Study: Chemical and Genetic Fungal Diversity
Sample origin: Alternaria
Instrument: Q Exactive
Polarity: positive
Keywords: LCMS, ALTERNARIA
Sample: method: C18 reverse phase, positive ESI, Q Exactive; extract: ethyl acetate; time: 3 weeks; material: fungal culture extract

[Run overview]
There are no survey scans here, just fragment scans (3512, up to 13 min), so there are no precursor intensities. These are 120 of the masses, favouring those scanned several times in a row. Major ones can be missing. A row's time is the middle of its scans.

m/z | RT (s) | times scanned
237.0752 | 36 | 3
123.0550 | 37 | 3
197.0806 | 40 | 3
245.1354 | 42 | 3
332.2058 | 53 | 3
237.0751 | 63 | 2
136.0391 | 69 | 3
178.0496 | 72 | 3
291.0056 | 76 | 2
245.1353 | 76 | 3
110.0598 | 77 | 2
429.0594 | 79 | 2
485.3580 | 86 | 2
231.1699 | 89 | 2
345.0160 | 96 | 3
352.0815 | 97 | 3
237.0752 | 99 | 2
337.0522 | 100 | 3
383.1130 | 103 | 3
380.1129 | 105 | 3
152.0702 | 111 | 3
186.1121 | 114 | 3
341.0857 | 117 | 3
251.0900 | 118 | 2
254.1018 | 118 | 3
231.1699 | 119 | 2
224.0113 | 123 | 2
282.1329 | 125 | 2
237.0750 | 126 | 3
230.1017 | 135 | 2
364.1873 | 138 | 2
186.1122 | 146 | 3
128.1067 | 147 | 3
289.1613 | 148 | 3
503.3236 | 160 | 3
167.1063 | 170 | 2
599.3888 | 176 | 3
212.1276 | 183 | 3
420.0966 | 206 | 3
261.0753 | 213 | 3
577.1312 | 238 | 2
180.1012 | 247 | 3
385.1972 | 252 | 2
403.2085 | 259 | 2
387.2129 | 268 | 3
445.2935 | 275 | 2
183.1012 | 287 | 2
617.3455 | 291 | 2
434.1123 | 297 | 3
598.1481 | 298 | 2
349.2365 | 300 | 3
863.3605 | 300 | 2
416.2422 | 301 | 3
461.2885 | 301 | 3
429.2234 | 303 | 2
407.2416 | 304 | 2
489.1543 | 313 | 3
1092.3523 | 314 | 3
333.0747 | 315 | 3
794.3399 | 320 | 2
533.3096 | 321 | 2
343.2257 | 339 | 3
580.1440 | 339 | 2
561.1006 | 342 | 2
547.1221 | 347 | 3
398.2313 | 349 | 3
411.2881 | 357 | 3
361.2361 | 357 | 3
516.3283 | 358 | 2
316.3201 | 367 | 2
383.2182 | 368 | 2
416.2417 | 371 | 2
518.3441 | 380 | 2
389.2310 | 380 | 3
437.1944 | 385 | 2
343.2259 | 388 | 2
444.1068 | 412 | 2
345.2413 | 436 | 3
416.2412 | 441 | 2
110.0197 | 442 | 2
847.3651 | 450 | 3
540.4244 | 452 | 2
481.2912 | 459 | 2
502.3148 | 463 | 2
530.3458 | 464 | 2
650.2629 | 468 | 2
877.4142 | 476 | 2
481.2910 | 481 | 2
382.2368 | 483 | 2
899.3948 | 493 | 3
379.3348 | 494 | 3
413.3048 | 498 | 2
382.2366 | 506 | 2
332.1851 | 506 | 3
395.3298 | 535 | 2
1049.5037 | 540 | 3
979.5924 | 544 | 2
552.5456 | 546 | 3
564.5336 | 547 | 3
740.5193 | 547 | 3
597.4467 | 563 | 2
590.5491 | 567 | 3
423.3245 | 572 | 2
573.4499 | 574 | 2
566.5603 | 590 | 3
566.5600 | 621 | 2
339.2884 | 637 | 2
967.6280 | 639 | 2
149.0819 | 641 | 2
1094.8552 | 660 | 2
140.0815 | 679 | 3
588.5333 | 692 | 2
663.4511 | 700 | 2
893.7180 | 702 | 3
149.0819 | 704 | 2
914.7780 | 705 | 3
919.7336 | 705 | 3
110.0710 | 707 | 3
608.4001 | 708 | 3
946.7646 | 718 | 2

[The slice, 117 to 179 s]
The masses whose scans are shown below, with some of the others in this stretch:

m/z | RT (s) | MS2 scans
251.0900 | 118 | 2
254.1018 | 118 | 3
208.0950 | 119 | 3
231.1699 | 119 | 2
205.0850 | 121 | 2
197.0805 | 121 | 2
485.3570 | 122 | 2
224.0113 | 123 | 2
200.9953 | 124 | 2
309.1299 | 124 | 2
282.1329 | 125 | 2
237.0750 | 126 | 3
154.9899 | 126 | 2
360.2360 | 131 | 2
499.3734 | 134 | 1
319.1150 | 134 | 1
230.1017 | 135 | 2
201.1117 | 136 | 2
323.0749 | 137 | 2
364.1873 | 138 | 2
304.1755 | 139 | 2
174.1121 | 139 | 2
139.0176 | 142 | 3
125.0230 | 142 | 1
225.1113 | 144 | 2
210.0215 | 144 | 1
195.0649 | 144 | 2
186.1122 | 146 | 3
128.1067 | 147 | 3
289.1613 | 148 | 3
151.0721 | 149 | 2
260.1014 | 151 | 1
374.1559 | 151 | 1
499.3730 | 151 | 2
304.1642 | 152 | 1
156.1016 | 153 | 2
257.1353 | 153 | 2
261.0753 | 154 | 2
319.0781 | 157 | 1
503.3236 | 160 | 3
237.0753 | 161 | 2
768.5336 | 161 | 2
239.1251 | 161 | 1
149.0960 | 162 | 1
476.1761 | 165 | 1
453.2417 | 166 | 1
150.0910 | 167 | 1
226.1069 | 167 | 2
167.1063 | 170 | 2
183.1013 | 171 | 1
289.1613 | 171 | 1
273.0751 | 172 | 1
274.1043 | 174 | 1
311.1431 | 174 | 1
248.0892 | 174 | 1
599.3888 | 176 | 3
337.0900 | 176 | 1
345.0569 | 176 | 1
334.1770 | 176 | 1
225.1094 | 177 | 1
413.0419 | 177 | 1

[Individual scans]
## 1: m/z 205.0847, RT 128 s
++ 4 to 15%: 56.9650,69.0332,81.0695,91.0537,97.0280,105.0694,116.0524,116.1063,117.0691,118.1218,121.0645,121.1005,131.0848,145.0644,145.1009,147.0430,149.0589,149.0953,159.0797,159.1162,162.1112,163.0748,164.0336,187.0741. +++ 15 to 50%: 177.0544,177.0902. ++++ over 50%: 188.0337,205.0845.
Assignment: Precursor loses H2O to 187.0741, CO to 177.0902, C2H4 to 177.0544, C2H2O to 163.0748. Best ion formula, uncertain: C12H13O3+. A better scan would help confirm this.
Ranked candidates for C12H12O3 [M+H]+:
0.06 Botryosphaeridione, CC1C(=O)C=CC2=CC(=O)C(O)=CC21C
0.05 CC1C(=O)C=CC2=CC(=O)C3OC3C21C
0.89 something else

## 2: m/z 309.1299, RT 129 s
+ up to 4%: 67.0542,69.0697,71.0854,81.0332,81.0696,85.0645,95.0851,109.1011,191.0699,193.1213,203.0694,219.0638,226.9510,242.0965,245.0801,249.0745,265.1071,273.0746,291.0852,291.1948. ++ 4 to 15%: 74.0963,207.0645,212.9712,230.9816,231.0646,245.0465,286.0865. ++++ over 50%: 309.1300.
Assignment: The ion is C14H22NaO6+. A better scan would help confirm this.

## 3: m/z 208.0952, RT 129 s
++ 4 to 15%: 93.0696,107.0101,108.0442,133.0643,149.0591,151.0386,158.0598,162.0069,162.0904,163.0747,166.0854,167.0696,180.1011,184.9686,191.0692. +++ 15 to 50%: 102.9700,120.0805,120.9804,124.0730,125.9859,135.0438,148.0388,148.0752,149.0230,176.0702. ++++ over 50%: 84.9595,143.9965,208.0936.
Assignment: Precursor loses NH3 to 191.0692, CH4O to 176.0702, C3H9N to 149.0230, C2H4O2 to 148.0752. Small ions: 120.0805 C8H10N+, 108.0442 C6H6NO+, 93.0696 C7H9+. Often a marker: 120.0805 (phenylalanine immonium); isomers are possible.

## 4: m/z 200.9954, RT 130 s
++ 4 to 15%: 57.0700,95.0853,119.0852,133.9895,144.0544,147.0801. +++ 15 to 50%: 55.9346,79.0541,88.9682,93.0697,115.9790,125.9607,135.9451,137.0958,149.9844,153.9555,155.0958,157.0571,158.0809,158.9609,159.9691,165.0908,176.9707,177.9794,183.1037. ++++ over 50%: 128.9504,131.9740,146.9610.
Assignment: Probably not a sample metabolite as such: iron adduct ion, FeC5H9N2O3+.

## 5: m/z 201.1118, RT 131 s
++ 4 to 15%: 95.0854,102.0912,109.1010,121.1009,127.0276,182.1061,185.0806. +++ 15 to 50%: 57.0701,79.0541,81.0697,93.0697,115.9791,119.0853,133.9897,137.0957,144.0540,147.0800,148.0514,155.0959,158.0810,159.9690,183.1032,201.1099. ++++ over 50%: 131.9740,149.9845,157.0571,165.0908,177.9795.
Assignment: Precursor loses 2 H2O to 165.0908, 3 H2O to 147.0800, CH2O2 + H2O to 137.0957. Likely formula C10H16O4 ([M+H]+, ion C10H17O4+). Some main peaks are unassigned, so the spectrum may be mixed.

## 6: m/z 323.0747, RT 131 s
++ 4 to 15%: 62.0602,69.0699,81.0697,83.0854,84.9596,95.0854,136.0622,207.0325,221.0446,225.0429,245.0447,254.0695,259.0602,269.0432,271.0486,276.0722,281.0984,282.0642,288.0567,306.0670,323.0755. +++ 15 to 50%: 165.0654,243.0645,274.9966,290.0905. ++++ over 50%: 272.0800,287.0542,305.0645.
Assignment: Precursor loses H2O to 305.0645, 2 H2O to 287.0542, 3 H2O to 269.0432. Likely formula C15H14O8 ([M+H]+, ion C15H15O8+).
Ranked candidates for C15H14O8 [M+H]+:
0.19 COc1cc(O)c(C(=O)O)c(C2=CC(=O)OC2(C)CC(=O)O)c1
0.06 Altenuic acid IV, COc1cc(O)c(C(=O)O)c(C(=CC(=O)O)C(C)=CC(=O)O)c1
0.75 something else

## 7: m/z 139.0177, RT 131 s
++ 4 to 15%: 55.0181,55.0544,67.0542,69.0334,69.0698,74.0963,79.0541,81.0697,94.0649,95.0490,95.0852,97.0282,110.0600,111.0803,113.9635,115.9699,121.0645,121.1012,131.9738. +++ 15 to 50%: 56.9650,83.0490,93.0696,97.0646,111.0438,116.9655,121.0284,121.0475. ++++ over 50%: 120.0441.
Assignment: Small ions: 55.0544 C4H7+.

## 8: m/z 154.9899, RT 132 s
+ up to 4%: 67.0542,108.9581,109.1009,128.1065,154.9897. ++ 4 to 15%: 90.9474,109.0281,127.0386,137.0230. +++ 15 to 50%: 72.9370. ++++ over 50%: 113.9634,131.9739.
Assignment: Reads as inorganic or metal-containing ion.

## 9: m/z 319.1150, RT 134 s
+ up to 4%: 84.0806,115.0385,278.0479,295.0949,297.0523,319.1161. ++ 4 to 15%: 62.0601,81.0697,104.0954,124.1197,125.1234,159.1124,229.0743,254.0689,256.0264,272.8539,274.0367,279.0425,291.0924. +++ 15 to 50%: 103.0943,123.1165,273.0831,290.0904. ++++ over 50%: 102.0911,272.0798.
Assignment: Small ions: 159.1124 C7H15N2O2+, 123.1165 C9H15+, 102.0911 C5H12NO+, 81.0697 C6H9+, 62.0601 C2H8NO+.

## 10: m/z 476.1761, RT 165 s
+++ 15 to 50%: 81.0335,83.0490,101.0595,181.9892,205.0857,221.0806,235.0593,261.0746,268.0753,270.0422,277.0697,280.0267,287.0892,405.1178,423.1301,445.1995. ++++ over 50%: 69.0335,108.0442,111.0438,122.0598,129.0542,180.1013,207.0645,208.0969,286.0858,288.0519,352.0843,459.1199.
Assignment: The ion is C20H30NO12+. A better scan would help confirm this.

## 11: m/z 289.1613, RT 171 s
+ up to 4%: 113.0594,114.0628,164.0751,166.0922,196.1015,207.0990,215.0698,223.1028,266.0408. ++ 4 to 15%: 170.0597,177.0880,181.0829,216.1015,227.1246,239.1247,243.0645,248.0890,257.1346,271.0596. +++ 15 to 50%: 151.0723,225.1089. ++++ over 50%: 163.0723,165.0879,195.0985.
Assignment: Tentatively COCNc1nc(NCOC)nc(N(CO)COC)n1 or a related isomer (C10H20N6O4, [M+H]+). Likely class: Organooxygen compounds.
Ranked candidates for C10H20N6O4 [M+H]+:
0.33 COCNc1nc(NCOC)nc(N(CO)COC)n1
0.23 COCN(CO)c1nc(N)nc(N(COC)COC)n1
0.44 something else

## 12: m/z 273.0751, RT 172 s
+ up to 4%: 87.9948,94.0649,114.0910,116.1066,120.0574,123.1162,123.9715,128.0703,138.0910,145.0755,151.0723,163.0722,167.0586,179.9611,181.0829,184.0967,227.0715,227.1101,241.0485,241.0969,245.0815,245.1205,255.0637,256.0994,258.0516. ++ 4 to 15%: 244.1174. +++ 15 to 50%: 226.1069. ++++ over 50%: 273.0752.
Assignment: Best ion formula, uncertain: C15H13O5+. A better scan would help confirm this.

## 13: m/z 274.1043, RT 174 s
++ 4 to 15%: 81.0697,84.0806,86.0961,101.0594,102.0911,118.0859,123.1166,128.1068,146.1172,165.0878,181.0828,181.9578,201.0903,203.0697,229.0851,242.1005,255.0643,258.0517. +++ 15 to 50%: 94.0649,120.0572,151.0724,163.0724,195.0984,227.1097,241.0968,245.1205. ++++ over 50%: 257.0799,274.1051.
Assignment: Best ion formula, uncertain: C13H17NNaO4+. A better scan would help confirm this.

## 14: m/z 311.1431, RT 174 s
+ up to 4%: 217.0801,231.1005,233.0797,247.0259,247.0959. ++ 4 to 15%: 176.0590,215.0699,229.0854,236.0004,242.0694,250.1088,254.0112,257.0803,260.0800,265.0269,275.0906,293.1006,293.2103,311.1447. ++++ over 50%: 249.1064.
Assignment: Comes out with scan 11, and the two masses fit one molecule, C10H20N6O4, as [M+H]+ there and [M+Na]+ here. So this ion is probably C10H20N6NaO4+.

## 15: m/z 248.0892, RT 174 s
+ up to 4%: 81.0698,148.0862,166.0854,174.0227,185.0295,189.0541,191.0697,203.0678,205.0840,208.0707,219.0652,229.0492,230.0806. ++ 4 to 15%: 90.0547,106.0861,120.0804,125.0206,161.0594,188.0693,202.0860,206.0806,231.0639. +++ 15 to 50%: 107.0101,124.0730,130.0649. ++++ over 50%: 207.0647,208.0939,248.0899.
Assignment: Likely formula C11H15NO4 ([M+Na]+, ion C11H15NNaO4+). A better scan would help confirm this.

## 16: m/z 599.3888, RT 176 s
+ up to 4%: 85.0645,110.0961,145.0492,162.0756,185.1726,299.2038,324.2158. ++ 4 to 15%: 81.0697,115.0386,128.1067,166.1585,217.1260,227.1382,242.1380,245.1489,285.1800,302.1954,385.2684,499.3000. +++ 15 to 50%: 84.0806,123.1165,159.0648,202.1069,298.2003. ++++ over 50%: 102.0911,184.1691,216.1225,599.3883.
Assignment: Small ions: 166.1585 C11H20N+, 159.0648 C7H11O4+, 123.1165 C9H15+, 102.0911 C5H12NO+, 84.0806 C5H10N+. Often a marker: 84.0806 (lysine or pipecolate immonium); isomers are possible. Candidate ion formulas, none certain: C31H55N2O9+, score 0.66.

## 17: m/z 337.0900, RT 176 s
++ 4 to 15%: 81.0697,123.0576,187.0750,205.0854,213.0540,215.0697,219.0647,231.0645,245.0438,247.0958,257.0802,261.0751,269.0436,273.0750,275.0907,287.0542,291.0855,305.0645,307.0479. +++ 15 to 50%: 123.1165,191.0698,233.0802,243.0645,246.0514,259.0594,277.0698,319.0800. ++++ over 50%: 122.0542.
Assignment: Precursor loses H2O to 319.0800, CH4O to 305.0645, C2H4O2 to 277.0698. Likely formula C16H16O8 ([M+H]+, ion C16H17O8+).

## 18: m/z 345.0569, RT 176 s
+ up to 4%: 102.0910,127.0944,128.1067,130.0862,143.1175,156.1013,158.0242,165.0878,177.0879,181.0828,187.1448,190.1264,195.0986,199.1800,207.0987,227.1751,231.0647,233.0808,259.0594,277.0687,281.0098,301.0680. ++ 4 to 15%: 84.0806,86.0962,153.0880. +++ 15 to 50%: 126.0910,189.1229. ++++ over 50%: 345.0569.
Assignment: Small ions: 143.1175 C7H15N2O+, 128.1067 C7H14NO+, 126.0910 C7H12NO+, 86.0962 C5H12N+, 84.0806 C5H10N+. Often a marker: 86.0962 (leucine or isoleucine immonium), 84.0806 (lysine or pipecolate immonium); isomers are possible.

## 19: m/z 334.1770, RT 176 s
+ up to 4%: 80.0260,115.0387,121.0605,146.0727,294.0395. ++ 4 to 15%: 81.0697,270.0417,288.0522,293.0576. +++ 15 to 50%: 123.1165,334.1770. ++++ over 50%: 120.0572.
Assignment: Likely formula C16H28ClNO4 ([M+H]+, ion C16H29ClNO4+).
Ranked candidates for C16H28ClNO4 [M+H]+:
0.14 CC1(C)CC(OC(=O)CCCC(=O)O)CC(C)(C)N1CCCl (in silico)
0.86 something else

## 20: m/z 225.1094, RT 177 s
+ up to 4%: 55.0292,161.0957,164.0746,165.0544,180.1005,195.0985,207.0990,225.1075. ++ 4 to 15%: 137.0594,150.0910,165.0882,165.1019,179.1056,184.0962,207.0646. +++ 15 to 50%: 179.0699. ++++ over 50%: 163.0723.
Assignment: Best ion formula, uncertain: C10H18NaO4+. This spectrum alone may not be enough to confirm it.

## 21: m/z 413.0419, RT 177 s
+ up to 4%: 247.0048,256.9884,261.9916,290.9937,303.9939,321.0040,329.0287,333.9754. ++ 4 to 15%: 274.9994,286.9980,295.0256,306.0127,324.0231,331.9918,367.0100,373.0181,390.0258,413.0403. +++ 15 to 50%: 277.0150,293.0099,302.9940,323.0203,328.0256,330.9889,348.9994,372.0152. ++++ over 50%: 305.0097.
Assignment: Probably not a sample metabolite as such: iron adduct ion, FeC18H17N2O6+.

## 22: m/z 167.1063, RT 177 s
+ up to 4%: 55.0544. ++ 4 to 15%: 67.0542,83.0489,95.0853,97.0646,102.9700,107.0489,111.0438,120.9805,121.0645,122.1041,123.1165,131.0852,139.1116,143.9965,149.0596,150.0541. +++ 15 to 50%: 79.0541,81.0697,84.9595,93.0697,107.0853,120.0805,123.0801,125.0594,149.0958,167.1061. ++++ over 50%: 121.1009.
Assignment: Precursor loses H2O to 149.0958, C3H6 to 125.0594, CH2O2 to 121.1009, C2H4O2 to 107.0853. Small ions: 149.0958 C10H13O+, 123.0801 C8H11O+, 121.1009 C9H13+, 93.0697 C7H9+, 79.0541 C6H7+.

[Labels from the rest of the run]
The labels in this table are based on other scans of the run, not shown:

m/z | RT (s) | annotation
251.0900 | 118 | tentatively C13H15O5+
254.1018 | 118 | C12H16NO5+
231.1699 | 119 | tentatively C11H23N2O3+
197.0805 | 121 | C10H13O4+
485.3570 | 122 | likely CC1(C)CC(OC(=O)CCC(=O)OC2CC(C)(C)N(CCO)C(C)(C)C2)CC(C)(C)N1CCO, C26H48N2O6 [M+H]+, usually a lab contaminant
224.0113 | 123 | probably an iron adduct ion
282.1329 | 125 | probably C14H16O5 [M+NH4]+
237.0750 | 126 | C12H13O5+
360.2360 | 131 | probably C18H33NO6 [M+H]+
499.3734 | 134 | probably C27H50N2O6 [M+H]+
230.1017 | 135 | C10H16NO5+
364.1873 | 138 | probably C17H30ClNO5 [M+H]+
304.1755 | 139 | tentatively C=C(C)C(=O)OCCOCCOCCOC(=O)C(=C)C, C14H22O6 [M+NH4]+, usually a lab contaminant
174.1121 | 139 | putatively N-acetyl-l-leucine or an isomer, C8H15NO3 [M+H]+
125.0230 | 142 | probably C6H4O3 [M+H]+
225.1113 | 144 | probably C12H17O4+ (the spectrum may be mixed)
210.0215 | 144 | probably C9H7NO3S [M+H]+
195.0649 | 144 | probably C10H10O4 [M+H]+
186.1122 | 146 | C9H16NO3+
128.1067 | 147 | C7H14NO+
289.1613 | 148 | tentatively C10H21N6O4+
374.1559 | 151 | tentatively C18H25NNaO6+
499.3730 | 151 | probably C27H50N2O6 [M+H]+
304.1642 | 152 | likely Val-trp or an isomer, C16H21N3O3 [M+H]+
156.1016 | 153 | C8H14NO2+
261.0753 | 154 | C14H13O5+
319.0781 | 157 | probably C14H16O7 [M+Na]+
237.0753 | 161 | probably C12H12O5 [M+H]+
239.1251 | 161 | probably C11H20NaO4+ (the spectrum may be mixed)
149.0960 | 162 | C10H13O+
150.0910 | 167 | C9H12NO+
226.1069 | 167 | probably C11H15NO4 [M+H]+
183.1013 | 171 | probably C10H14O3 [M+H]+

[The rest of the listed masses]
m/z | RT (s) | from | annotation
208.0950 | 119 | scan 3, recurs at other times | unlabelled (perhaps background, or a peak's tail)
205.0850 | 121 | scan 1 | tentatively C12H13O3+
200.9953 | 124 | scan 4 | probably an iron adduct ion
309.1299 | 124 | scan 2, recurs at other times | probably C14H22NaO6+ (perhaps background, or a peak's tail)
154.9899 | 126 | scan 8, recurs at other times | probably an inorganic or metal-containing ion (perhaps background, or a peak's tail)
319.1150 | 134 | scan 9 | unlabelled
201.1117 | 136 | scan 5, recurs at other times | probably C10H16O4 [M+H]+ (the spectrum may be mixed) (perhaps background, or a peak's tail)
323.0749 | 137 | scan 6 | probably C15H14O8 [M+H]+
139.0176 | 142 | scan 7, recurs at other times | unlabelled (perhaps background, or a peak's tail)
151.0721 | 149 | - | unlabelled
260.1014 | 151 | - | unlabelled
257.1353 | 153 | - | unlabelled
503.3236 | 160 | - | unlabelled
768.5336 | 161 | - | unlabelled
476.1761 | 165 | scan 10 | probably C20H30NO12+
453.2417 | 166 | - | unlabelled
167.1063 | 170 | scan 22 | unlabelled
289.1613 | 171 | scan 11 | tentatively COCNc1nc(NCOC)nc(N(CO)COC)n1 or an isomer, C10H20N6O4 [M+H]+, usually a lab contaminant
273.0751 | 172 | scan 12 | tentatively C15H13O5+
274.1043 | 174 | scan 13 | tentatively C13H17NNaO4+
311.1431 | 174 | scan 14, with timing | probably [M+Na]+ of the molecule that gives 289.1613 (tentatively COCNc1nc(NCOC)nc(N(CO)COC)n1 or an isomer), usually a lab contaminant
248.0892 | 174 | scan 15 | probably C11H15NO4 [M+Na]+
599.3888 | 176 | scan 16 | unlabelled
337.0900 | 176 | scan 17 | probably C16H16O8 [M+H]+
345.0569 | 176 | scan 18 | unlabelled
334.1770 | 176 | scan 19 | probably C16H28ClNO4 [M+H]+
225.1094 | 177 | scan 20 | tentatively C10H18NaO4+
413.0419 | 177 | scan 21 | probably an iron adduct ion

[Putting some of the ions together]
- At 171 s, 2 masses probably come from one molecule, tentatively COCNc1nc(NCOC)nc(N(CO)COC)n1 or an isomer (C10H20N6O4), usually a lab contaminant: 289.1613 [M+H]+ and 311.1431 [M+Na]+.